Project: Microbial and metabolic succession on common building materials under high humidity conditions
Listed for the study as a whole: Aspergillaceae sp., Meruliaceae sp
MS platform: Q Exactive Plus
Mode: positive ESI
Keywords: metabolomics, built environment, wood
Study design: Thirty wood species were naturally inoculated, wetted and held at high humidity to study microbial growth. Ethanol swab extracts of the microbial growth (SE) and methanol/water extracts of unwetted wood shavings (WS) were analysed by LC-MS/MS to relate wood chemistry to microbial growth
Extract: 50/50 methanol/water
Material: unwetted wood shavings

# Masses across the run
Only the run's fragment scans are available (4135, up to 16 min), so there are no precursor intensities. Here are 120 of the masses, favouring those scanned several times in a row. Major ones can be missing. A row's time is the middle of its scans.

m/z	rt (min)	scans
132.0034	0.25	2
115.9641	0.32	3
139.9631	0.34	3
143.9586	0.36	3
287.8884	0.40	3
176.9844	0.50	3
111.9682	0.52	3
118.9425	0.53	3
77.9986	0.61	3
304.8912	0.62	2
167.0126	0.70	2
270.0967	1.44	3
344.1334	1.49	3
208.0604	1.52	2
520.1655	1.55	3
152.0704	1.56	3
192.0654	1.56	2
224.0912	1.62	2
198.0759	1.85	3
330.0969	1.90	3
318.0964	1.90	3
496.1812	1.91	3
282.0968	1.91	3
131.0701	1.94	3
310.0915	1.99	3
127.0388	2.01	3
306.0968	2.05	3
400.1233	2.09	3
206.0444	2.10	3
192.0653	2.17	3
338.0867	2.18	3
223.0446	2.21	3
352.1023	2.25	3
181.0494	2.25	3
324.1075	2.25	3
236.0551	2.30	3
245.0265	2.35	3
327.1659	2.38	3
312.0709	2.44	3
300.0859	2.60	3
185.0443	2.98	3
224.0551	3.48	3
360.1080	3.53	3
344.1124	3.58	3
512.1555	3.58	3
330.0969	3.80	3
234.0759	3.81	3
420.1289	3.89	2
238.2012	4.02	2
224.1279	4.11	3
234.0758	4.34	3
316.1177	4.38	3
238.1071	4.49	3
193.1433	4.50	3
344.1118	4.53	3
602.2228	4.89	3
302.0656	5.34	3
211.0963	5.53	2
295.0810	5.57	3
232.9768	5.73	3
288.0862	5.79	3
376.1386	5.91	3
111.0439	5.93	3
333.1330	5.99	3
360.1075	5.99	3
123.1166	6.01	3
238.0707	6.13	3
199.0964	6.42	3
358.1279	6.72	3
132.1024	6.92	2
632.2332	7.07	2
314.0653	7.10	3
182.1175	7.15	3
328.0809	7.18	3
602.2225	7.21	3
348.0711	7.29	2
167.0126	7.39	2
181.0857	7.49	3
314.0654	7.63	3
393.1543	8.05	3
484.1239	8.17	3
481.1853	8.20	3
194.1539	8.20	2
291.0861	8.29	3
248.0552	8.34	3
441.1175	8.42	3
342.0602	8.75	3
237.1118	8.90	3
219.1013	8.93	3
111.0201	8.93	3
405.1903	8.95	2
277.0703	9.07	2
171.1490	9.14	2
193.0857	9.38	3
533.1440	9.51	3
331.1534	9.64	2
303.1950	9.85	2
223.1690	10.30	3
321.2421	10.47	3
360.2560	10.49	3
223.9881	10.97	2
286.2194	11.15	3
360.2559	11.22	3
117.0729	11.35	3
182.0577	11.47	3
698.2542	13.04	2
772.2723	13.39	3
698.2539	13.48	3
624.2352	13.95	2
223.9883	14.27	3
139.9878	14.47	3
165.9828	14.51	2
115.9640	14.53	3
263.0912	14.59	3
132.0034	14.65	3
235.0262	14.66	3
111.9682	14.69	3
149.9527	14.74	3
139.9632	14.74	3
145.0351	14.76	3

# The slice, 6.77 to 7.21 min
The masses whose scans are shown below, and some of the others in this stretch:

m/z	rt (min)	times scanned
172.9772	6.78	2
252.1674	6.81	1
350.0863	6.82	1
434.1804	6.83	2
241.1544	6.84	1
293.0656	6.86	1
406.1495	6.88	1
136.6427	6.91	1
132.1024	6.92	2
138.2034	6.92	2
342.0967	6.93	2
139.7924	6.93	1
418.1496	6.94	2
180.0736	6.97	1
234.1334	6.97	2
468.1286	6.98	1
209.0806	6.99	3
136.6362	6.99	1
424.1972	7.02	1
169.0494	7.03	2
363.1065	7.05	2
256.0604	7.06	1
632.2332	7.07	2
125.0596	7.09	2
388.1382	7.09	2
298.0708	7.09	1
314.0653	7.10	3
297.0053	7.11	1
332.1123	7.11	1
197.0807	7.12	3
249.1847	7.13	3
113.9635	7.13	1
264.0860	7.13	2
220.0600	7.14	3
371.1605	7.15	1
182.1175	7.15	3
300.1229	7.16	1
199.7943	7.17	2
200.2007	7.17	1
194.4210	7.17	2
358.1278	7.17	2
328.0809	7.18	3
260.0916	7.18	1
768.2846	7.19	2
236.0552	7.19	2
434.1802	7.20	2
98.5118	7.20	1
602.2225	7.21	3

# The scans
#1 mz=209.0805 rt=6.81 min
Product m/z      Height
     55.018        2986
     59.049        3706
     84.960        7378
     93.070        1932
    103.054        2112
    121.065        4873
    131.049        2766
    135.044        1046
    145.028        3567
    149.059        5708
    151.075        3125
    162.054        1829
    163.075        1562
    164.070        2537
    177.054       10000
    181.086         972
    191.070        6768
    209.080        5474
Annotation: Composition C11H13O4+; not identified further. Estimated probability 1.00.
Candidates for C11H12O4 [M+H]+, with the chance of each:
  Sinapaldehyde, COc1cc(C=CC=O)cc(OC)c1O, p=19%
  Methyl ferulate, COC(=O)C=Cc1ccc(O)c(OC)c1, p=6%
  other, p=75%
Peak assignments:
  209.080 C11H13O4+ precursor
  191.070 C11H11O3+ loss of H2O
  181.086 C10H13O3+ loss of CO
  177.054 C10H9O3+ loss of CH4O
  163.075 C10H11O2+ loss of CH2O2
  151.075 C9H11O2+ loss of C2H2O2
  149.059 C9H9O2+ loss of C2H4O2
  145.028 C9H5O2+
  135.044 C8H7O2+ loss of C3H6O2
  131.049 C9H7O+ loss of C2H6O3
  121.065 C8H9O+ loss of C3H4O3
  103.054 C8H7+
  93.070 C7H9+
  59.049 C3H7O+
  55.018 C3H3O+

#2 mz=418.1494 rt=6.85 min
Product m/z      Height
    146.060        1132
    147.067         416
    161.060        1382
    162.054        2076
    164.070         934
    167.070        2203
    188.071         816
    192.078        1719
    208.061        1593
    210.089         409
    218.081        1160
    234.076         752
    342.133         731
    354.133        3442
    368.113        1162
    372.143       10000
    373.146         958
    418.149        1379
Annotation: Ion C21H24NO8+, likely [M+H]+ of C21H23NO8; structure open. Estimated probability 0.96.
Peak assignments:
  418.149 C21H24NO8+ precursor
  372.143 C20H22NO6+ loss of CH2O2
  368.113 C20H18NO6+
  354.133 C20H20NO5+ loss of CH2O2 + H2O
  342.133 C19H20NO5+ loss of C2H4O3
  234.076 C12H12NO4+
  218.081 C12H12NO3+
  208.061 C10H10NO4+
  192.078 C11H12O3+•
  188.071 C11H10NO2+
  167.070 C9H11O3+
  164.070 C9H10NO2+
  162.054 C9H8NO2+
  161.060 C10H9O2+
  146.060 C9H8NO+

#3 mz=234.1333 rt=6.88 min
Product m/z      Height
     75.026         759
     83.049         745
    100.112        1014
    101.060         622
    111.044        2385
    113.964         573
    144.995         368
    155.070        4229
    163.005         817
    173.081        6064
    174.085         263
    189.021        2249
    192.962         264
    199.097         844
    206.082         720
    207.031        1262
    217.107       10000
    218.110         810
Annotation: Composition C10H20NO5+; not identified further. Estimated probability 1.00.
Peak assignments:
  217.107 C10H17O5+ loss of NH3
  199.097 C10H15O4+ loss of H2O + NH3
  173.081 C8H13O4+ loss of C2H7NO
  155.070 C8H11O3+
  111.044 C6H7O2+
  101.060 C5H9O2+
  83.049 C5H7O+

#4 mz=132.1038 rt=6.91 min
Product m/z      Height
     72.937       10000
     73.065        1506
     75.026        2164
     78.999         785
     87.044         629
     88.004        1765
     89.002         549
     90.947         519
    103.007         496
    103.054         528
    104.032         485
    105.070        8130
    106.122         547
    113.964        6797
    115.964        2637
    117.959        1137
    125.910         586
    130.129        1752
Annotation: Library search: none. No confident formula. Fragments with one fitting formula: 87.044 C4H7O2+, 73.065 C4H9O+.

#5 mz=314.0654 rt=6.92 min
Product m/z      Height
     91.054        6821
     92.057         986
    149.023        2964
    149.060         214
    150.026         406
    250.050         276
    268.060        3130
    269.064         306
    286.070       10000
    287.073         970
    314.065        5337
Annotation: Ion C16H12NO6+, likely [M+H]+ of C16H11NO6; structure open. Estimated probability 0.78.
Peak assignments:
  314.065 C16H12NO6+ precursor
  286.070 C15H12NO5+ loss of CO
  268.060 C15H10NO4+ loss of CH2O2
  149.023 C8H5O3+
  91.054 C7H7+

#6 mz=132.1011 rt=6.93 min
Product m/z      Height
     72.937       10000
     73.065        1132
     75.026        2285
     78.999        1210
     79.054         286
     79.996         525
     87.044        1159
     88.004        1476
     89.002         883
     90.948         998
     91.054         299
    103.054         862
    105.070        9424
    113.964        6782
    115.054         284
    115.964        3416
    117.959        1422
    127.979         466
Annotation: Tentative composition C6H14NO2+. A better scan would help confirm this. Some main peaks are unassigned, so the spectrum may be mixed.

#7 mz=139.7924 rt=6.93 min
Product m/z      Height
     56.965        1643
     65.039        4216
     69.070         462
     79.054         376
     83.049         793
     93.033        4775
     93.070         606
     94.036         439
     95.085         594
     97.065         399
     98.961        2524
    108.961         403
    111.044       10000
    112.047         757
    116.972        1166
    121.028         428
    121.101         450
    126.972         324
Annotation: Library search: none. No confident formula.

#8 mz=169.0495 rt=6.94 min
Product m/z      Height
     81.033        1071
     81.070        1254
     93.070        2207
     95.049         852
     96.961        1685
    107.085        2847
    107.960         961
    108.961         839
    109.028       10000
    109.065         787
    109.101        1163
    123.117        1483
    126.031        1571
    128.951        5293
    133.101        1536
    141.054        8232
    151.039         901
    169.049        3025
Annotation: Ion C8H9O4+, likely [M+H]+ of C8H8O4; structure open. Estimated probability 0.99.
Candidates for C8H8O4 [M+H]+, with the chance of each:
  2,6-Dimethoxyquinone, COC1=CC(=O)C=C(OC)C1=O, p=16%
  2,5-Dimethoxy-1,4-benzoquinone, COC1=CC(=O)C(OC)=CC1=O, p=10%
  4,5-dimethoxycyclohexa-3,5-diene-1,2-dione, COC1=CC(=O)C(=O)C=C1OC, p=4%
  3,5-dimethoxycyclohexa-3,5-diene-1,2-dione, COC1=CC(=O)C(=O)C(OC)=C1, p=4%
  other, p=66%
Peak assignments:
  169.049 C8H9O4+ precursor
  151.039 C8H7O3+ loss of H2O
  141.054 C7H9O3+ loss of CO
  126.031 C6H6O3+•
  109.028 C6H5O2+ loss of C2H4O2
  95.049 C6H7O+ loss of C2H2O3
  81.070 C6H9+ loss of C2O4
  81.033 C5H5O+ loss of C3H4O3

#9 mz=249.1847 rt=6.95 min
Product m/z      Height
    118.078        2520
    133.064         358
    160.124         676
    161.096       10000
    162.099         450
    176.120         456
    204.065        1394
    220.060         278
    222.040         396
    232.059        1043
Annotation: Ion C16H25O2+, likely [M+H]+ of C16H24O2; structure open. Estimated probability 0.90. Class: Organooxygen compounds.
Peak assignments:
  161.096 C11H13O+ loss of C5H12O
  118.078 C9H10+•

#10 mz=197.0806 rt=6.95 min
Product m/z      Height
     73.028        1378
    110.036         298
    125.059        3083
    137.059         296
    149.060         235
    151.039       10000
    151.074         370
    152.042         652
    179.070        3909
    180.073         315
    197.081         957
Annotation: Composition C10H13O4+; not identified further. Estimated probability 1.00. Class: Organooxygen compounds.
Peak assignments:
  197.081 C10H13O4+ precursor
  179.070 C10H11O3+ loss of H2O
  151.039 C8H7O3+ loss of C2H6O
  125.059 C7H9O2+ loss of C3H4O2
  73.028 C3H5O2+

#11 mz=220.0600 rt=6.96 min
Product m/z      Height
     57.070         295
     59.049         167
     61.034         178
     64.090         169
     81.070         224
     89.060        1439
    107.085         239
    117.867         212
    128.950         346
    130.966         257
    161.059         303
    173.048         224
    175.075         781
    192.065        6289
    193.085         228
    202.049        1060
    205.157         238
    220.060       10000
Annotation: Ion C11H10NO4+, likely [M+H]+ of C11H9NO4; structure open. Estimated probability 0.95.
Candidates for C11H9NO4 [M+H]+, with the chance of each:
  4-hydroxy-8-methoxyquinoline-2-carboxylic acid, COc1cccc2c(O)cc(C(=O)O)nc12, p=31%
  COc1cc(C(=O)O)nc2c(O)cccc12, p=6%
  6-Methoxykynurenic acid, COc1ccc2[nH]c(C(=O)O)cc(=O)c2c1, p=6%
  7-Methoxy-4-oxo-1,4-dihydroquinoline-2-carboxylic acid, COc1ccc2c(=O)cc(C(=O)O)[nH]c2c1, p=3%
  other, p=54%
Peak assignments:
  220.060 C11H10NO4+ precursor
  202.049 C11H8NO3+ loss of H2O
  192.065 C10H10NO3+ loss of CO
  161.059 C10H9O2+ loss of CHNO2

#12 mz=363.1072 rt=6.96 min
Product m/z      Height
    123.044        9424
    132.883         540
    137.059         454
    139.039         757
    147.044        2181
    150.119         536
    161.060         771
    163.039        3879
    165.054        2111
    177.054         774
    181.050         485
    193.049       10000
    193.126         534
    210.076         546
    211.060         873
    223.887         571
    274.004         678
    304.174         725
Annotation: Composition C18H19O8+; not identified further. Estimated probability 1.00.
Peak assignments:
  211.060 C10H11O5+
  193.049 C10H9O4+
  181.050 C9H9O4+
  177.054 C10H9O3+
  165.054 C9H9O3+
  163.039 C9H7O3+
  161.060 C10H9O2+
  147.044 C9H7O2+
  139.039 C7H7O3+
  137.059 C8H9O2+
  123.044 C7H7O2+

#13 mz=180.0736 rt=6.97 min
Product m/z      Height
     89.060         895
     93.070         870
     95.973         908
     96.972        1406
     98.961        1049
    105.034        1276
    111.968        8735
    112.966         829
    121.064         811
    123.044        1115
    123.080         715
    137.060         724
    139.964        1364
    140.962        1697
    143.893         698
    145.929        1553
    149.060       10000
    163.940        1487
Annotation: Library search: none. No confident formula. Fragments with one fitting formula: 89.060 C4H9O2+.

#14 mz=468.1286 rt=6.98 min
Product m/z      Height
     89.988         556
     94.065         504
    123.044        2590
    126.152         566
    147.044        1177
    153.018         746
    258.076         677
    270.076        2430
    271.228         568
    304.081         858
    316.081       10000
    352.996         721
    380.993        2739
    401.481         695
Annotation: Tentative composition C24H22NO9+. Another ion of the same compound would help confirm this. Estimated probability 0.68.
Peak assignments:
  316.081 C16H14NO6+
  304.081 C15H14NO6+
  270.076 C15H12NO4+
  258.076 C14H12NO4+
  153.018 C7H5O4+
  147.044 C9H7O2+
  123.044 C7H7O2+
  94.065 C6H8N+

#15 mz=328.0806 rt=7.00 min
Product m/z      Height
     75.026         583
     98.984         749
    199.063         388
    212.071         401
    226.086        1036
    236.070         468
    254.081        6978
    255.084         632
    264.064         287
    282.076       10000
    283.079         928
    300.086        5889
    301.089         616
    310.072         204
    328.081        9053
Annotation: Ion C17H14NO6+, likely [M+H]+ of C17H13NO6; structure open. Estimated probability 0.87.
Candidates for C17H13NO6 [M+H]+, with the chance of each:
  O=C(O)c1cc2cc(O)c(O)cc2c(Cc2ccc(O)c(O)c2)n1, p=23%
  O=C(O)c1cc(Cc2ccc(O)c(O)c2)c2cc(O)c(O)cc2n1, p=3%
  other, p=74%
Peak assignments:
  328.081 C17H14NO6+ precursor
  300.086 C16H14NO5+ loss of CO
  282.076 C16H12NO4+ loss of CH2O2
  254.081 C15H12NO3+ loss of C2H2O3
  236.070 C15H10NO2+ loss of C2H4O4
  226.086 C14H12NO2+
  212.071 C13H10NO2+

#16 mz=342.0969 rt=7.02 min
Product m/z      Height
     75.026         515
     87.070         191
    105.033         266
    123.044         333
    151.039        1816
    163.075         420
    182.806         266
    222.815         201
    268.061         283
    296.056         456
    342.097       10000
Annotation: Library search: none. Ranked ion formulas (unconfirmed): C18H16NO6+, score 0.87. Under C18H16NO6+: assigned product ions: 296.056 C16H10NO5+, 268.061 C15H10NO4+, 163.075 C10H11O2+, 151.039 C8H7O3+, 123.044 C7H7O2+, 105.033 C7H5O+. Neutral losses: C2H6O to 296.056.

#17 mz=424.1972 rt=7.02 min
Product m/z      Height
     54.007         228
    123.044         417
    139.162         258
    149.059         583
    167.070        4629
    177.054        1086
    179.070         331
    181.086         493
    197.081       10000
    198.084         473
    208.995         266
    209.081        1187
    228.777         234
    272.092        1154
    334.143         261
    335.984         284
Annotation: Ion C21H30NO8+, likely [M+NH4]+ of C21H26O8; structure open. Estimated probability 0.80.
Peak assignments:
  209.081 C11H13O4+
  197.081 C10H13O4+
  181.086 C10H13O3+
  177.054 C10H9O3+
  167.070 C9H11O3+
  149.059 C9H9O2+
  123.044 C7H7O2+

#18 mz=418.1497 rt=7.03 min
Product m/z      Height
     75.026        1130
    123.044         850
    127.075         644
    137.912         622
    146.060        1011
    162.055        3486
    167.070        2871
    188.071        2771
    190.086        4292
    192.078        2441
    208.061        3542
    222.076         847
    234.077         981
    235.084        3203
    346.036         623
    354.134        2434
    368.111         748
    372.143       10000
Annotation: Ion C21H24NO8+, likely [M+H]+ of C21H23NO8; structure open. Estimated probability 0.94.
Peak assignments:
  372.143 C20H22NO6+ loss of CH2O2
  368.111 C20H18NO6+
  354.134 C20H20NO5+ loss of CH2O2 + H2O
  235.084 C12H13NO4+•
  234.077 C12H12NO4+
  222.076 C11H12NO4+
  208.061 C10H10NO4+
  192.078 C11H12O3+•
  190.086 C11H12NO2+
  188.071 C11H10NO2+
  167.070 C9H11O3+
  162.055 C9H8NO2+
  146.060 C9H8NO+
  127.075 C7H11O2+
  123.044 C7H7O2+

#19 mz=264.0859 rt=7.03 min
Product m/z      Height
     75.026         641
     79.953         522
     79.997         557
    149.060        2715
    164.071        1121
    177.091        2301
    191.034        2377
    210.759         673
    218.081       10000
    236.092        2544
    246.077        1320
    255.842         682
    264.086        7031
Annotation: Ion C13H14NO5+, likely [M+H]+ of C13H13NO5; structure open. Estimated probability 0.84.
Peak assignments:
  264.086 C13H14NO5+ precursor
  246.077 C13H12NO4+ loss of H2O
  236.092 C12H14NO4+ loss of CO
  218.081 C12H12NO3+ loss of CH2O2
  191.034 C10H7O4+ loss of C3H7NO
  177.091 C11H13O2+ loss of C2HNO3
  164.071 C9H10NO2+
  149.060 C9H9O2+

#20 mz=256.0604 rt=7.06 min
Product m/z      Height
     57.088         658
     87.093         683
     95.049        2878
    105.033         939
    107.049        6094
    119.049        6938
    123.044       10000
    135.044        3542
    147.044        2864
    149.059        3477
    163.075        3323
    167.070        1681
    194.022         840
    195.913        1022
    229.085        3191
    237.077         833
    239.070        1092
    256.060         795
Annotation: Composition C14H10NO4+; not identified further.

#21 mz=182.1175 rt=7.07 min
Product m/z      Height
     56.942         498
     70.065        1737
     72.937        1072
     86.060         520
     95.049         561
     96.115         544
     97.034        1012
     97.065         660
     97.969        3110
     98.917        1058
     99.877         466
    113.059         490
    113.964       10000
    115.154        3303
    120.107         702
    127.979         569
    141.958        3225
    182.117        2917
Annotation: Tentative composition C10H16NO2+. This spectrum alone may not be enough to confirm it. Some main peaks are unassigned, so the spectrum may be mixed.

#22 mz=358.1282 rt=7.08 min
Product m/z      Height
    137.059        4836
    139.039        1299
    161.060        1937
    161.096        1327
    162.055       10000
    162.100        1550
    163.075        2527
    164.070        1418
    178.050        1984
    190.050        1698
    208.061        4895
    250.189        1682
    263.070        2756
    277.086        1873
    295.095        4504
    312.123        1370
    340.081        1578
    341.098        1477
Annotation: Ion C19H20NO6+, likely [M+H]+ of C19H19NO6; structure open. Estimated probability 0.94.
Peak assignments:
  312.123 C18H18NO4+ loss of CH2O2
  295.095 C18H15O4+ loss of CH5NO2
  277.086 C18H13O3+
  263.070 C17H11O3+
  208.061 C10H10NO4+
  190.050 C10H8NO3+
  178.050 C9H8NO3+
  164.070 C9H10NO2+
  163.075 C10H11O2+
  162.055 C9H8NO2+
  161.096 C11H13O+
  161.060 C10H9O2+
  139.039 C7H7O3+
  137.059 C8H9O2+

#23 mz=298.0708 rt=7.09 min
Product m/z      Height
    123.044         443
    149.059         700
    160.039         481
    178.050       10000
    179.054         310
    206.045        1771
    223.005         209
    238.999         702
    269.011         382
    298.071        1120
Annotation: Composition C16H12NO5+; not identified further. Estimated probability 0.99.
Peak assignments:
  298.071 C16H12NO5+ precursor
  206.045 C10H8NO4+ loss of C6H4O
  178.050 C9H8NO3+
  160.039 C9H6NO2+
  123.044 C7H7O2+

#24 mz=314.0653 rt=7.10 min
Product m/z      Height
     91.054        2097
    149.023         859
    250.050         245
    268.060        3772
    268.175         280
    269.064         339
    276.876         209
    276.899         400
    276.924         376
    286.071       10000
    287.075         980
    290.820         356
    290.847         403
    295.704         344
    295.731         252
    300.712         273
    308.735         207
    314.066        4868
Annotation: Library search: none. Ranked ion formulas (unconfirmed): C16H12NO6+, score 0.91. The first would be C16H11NO6 as [M+H]+. Under C16H12NO6+: assigned product ions: 286.071 C15H12NO5+, 268.060 C15H10NO4+, 149.023 C8H5O3+, 91.054 C7H7+. Neutral losses: CO to 286.071, CH2O2 to 268.060.

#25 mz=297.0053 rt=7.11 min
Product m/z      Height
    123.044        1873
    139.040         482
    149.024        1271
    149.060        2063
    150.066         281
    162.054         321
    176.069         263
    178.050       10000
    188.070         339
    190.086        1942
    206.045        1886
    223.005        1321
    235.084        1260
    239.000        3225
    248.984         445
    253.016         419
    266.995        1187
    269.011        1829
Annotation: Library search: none. No confident formula. Neutral losses: CO to 269.011, CH2O to 266.995, C2H2O3 to 223.005. Fragments with one fitting formula: 123.044 C7H7O2+.

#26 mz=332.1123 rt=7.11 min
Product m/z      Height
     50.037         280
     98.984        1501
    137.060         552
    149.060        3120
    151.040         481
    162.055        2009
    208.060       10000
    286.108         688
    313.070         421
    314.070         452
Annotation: Ion C17H18NO6+, likely [M+H]+ of C17H17NO6; structure open. Estimated probability 0.78.
Peak assignments:
  286.108 C16H16NO4+ loss of CH2O2
  208.060 C10H10NO4+
  162.055 C9H8NO2+
  151.040 C8H7O3+
  149.060 C9H9O2+
  137.060 C8H9O2+

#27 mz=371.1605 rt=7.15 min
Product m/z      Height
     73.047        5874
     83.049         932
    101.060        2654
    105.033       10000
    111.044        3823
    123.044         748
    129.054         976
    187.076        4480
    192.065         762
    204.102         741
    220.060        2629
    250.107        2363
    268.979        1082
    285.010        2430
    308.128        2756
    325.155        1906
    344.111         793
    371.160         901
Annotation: Tentative composition C20H23N2O5+. Estimated probability 0.88.
Peak assignments:
  371.160 C20H23N2O5+ precursor
  325.155 C19H21N2O3+ loss of CH2O2
  308.128 C19H18NO3+ loss of CH5NO2
  250.107 C13H16NO4+
  220.060 C11H10NO4+
  204.102 C12H14NO2+
  192.065 C10H10NO3+
  187.076 C12H11O2+
  129.054 C6H9O3+
  123.044 C7H7O2+
  111.044 C6H7O2+
  105.033 C7H5O+
  101.060 C5H9O2+
  83.049 C5H7O+

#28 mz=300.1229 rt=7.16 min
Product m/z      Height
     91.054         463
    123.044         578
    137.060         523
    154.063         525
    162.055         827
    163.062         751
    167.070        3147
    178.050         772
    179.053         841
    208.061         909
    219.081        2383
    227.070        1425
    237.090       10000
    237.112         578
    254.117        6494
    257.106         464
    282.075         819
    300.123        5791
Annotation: [M+H]+ of C17H17NO4; a weak lead is O=C(O)C1Cc2cc(O)c(O)cc2C(Cc2ccccc2)N1 or something close to it. Estimated probability 0.51.
Candidates for C17H17NO4 [M+H]+, with the chance of each:
  O=C(O)C1Cc2cc(O)c(O)cc2C(Cc2ccccc2)N1, p=35%
  O=C(O)C1Cc2c(ccc(O)c2OCc2ccccc2)CN1, p=4%
  other, p=61%
Peak assignments:
  300.123 C17H18NO4+ precursor
  254.117 C16H16NO2+ loss of CH2O2
  237.090 C16H13O2+ loss of CH5NO2
  227.070 C14H11O3+ loss of C3H7NO
  219.081 C16H11O+
  208.061 C10H10NO4+ loss of C7H8
  178.050 C9H8NO3+
  167.070 C9H11O3+
  162.055 C9H8NO2+
  137.060 C8H9O2+
  123.044 C7H7O2+
  91.054 C7H7+

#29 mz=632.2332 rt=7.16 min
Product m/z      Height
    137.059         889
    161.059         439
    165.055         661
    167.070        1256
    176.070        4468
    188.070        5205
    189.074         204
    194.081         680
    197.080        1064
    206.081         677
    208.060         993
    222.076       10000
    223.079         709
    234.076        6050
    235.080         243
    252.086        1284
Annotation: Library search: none. Ranked ion formulas (unconfirmed): C31H38NO13+, score 0.62. Under C31H38NO13+: fragment formulas: 252.086 C12H14NO5+, 234.076 C12H12NO4+, 222.076 C11H12NO4+, 208.060 C10H10NO4+, 206.081 C11H12NO3+, 197.080 C10H13O4+, 194.081 C10H12NO3+, 188.070 C11H10NO2+, 176.070 C10H10NO2+, 167.070 C9H11O3+, 165.055 C9H9O3+, 161.059 C10H9O2+, 137.059 C8H9O2+.

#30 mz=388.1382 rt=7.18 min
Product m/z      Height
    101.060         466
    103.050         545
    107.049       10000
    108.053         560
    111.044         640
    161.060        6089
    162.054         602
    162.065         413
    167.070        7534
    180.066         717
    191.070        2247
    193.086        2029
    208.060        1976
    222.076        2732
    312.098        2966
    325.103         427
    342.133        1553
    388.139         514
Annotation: Ion C20H22NO7+, likely [M+H]+ of C20H21NO7; structure open. Estimated probability 0.75.
Peak assignments:
  388.139 C20H22NO7+ precursor
  342.133 C19H20NO5+ loss of CH2O2
  312.098 C18H16O5+•
  222.076 C11H12NO4+
  208.060 C10H10NO4+
  193.086 C11H13O3+
  191.070 C11H11O3+
  180.066 C9H10NO3+
  167.070 C9H11O3+
  162.054 C9H8NO2+
  161.060 C10H9O2+
  111.044 C6H7O2+
  107.049 C7H7O+
  101.060 C5H9O2+

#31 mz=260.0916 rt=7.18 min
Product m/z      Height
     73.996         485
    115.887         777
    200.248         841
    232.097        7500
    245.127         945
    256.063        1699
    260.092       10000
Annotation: Tentative composition C14H14NO4+. Estimated probability 0.84.
Peak assignments:
  260.092 C14H14NO4+ precursor
  232.097 C13H14NO3+ loss of CO

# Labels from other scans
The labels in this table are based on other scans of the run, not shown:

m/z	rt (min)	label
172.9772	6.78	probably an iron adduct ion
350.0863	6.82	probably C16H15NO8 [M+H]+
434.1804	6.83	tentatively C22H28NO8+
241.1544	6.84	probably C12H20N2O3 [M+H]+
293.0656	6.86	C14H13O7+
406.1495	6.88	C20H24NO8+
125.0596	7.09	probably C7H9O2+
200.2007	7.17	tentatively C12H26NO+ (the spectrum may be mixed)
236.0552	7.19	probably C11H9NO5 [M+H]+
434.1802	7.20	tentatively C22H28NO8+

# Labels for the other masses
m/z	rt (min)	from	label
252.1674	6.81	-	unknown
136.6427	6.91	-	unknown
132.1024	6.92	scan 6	tentatively C6H14NO2+ (the spectrum may be mixed)
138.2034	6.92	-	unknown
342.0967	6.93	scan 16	unknown
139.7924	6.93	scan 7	unknown
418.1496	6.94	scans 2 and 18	probably C21H23NO8 [M+H]+
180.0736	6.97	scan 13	unknown
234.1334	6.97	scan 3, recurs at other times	C10H20NO5+ (perhaps background, or a peak's tail)
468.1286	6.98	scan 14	tentatively C24H22NO9+
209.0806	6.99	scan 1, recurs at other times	C11H13O4+ (perhaps background, or a peak's tail)
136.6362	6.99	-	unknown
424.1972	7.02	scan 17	probably C21H26O8 [M+NH4]+
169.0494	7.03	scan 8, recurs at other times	probably C8H8O4 [M+H]+ (perhaps background, or a peak's tail)
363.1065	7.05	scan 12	C18H19O8+
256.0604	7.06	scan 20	probably C14H10NO4+
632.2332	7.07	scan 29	unknown
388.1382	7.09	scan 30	probably C20H21NO7 [M+H]+
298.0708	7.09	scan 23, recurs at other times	C16H12NO5+ (perhaps background, or a peak's tail)
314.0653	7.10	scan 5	probably C16H11NO6 [M+H]+
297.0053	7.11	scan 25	unknown
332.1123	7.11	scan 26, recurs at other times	probably C17H17NO6 [M+H]+ (perhaps background, or a peak's tail)
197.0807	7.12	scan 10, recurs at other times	C10H13O4+ (perhaps background, or a peak's tail)
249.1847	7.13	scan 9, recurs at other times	probably C16H24O2 [M+H]+ (perhaps background, or a peak's tail)
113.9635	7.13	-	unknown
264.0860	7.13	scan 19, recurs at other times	probably C13H13NO5 [M+H]+ (perhaps background, or a peak's tail)
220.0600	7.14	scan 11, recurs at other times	probably C11H9NO4 [M+H]+ (perhaps background, or a peak's tail)
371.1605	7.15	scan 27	tentatively C20H23N2O5+
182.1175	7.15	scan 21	tentatively C10H16NO2+ (the spectrum may be mixed)
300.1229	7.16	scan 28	tentatively O=C(O)C1Cc2cc(O)c(O)cc2C(Cc2ccccc2)N1 or an isomer, C17H17NO4 [M+H]+
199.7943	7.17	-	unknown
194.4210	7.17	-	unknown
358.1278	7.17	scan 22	probably C19H19NO6 [M+H]+
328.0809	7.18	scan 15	probably C17H13NO6 [M+H]+
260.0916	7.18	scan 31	tentatively C14H14NO4+
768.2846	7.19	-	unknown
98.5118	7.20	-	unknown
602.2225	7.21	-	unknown